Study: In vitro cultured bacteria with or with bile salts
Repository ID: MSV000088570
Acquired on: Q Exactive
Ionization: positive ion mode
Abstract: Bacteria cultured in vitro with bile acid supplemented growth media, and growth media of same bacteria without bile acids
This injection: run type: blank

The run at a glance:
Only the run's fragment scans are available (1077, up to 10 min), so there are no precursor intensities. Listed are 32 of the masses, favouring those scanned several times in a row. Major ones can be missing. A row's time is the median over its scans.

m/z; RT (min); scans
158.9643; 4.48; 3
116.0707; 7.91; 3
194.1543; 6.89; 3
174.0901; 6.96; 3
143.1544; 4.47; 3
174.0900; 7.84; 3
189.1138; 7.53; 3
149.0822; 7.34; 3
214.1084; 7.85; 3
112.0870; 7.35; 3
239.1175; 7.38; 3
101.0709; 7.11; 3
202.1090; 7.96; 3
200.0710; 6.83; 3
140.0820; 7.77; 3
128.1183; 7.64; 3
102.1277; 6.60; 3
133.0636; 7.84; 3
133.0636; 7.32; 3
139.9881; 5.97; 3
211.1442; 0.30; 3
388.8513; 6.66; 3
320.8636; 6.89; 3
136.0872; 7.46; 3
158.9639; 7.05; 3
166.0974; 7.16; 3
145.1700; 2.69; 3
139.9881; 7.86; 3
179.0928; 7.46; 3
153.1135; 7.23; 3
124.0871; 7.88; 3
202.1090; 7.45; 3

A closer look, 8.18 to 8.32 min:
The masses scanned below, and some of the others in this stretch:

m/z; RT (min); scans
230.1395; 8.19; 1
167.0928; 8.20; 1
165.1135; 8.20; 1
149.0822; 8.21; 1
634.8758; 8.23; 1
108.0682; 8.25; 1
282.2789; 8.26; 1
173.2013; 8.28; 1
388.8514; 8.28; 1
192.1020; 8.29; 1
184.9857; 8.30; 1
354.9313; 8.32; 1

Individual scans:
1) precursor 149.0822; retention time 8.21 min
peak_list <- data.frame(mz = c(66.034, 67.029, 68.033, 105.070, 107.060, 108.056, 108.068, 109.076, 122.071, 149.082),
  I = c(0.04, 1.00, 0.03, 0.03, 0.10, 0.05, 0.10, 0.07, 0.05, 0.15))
Ion formula C7H9N4+; adduct and structure open.
Peak assignments: m/z 66.034 C4H4N+ (loss of C3H5N3); m/z 67.029 C3H3N2+ (loss of C4H6N2); m/z 107.060 C6H7N2+ (loss of CH2N2); m/z 108.056 C5H6N3+ (loss of C2H3N); m/z 108.068 C6H8N2+•; m/z 109.076 C6H9N2+ (loss of CN2); m/z 122.071 C6H8N3+ (loss of HCN); m/z 149.082 C7H9N4+ precursor
Candidates for C7H8N4 [M+H]+, with the chance of each: (2,6-dimethylpyrimidin-4-yl)cyanamide, Cc1cc(NC#N)nc(C)n1 0.26; (4,6-Dimethylpyrimidin-2-yl)cyanamide, Cc1cc(C)nc(NC#N)n1 0.12; 5,7-dimethyl-[1,2,4]triazolo[1,5-a]pyrimidine, Cc1cc(C)n2ncnc2n1 0.09; something else 0.53

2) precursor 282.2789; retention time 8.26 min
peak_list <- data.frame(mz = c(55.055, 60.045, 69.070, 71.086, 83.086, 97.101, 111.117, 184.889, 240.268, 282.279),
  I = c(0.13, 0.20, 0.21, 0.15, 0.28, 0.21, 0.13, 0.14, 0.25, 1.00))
Ion formula C18H36NO+; adduct and structure open.
Peak assignments: m/z 55.055 C4H7+; m/z 60.045 C2H6NO+; m/z 69.070 C5H9+; m/z 71.086 C5H11+; m/z 83.086 C6H11+ (loss of C12H25NO); m/z 97.101 C7H13+ (loss of C11H23NO); m/z 111.117 C8H15+ (loss of C10H21NO); m/z 240.268 C16H34N+ (loss of C2H2O); m/z 282.279 C18H36NO+ precursor

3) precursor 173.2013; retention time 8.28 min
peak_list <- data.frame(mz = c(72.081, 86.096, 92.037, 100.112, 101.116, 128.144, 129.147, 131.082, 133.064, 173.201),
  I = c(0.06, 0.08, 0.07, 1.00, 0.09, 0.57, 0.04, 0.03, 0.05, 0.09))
Likely formula C10H24N2 ([M+H]+, ion C10H25N2+). Likely class: Organonitrogen compounds.
Peak assignments: m/z 72.081 C4H10N+ (loss of C6H15N); m/z 86.096 C5H12N+ (loss of C5H13N); m/z 100.112 C6H14N+ (loss of C4H11N); m/z 128.144 C8H18N+ (loss of C2H7N); m/z 173.201 C10H25N2+ precursor
Candidates for C10H24N2 [M+H]+, with the chance of each: 1-N,1-N,3-N-triethylbutane-1,3-diamine, CCNC(C)CCN(CC)CC 0.14; something else 0.86

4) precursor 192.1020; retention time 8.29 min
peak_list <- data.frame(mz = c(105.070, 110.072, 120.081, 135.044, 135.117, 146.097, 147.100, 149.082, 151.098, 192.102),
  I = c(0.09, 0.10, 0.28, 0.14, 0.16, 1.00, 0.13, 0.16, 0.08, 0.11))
Ion formula C11H14NO2+; adduct and structure open.
Peak assignments: m/z 105.070 C8H9+ (loss of C3H5NO2); m/z 120.081 C8H10N+ (loss of C3H4O2); m/z 135.044 C8H7O2+ (loss of C3H7N); m/z 146.097 C10H12N+ (loss of CH2O2); m/z 192.102 C11H14NO2+ precursor

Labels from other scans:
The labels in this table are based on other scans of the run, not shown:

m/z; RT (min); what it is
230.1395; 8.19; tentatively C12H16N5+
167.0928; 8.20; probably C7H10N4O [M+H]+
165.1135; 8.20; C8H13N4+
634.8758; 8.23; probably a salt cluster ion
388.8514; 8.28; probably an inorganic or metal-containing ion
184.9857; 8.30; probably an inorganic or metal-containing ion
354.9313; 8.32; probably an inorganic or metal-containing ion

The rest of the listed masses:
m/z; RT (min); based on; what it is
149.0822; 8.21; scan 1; C7H9N4+
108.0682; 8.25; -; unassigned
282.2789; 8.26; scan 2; C18H36NO+
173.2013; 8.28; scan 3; probably C10H24N2 [M+H]+
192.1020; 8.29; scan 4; C11H14NO2+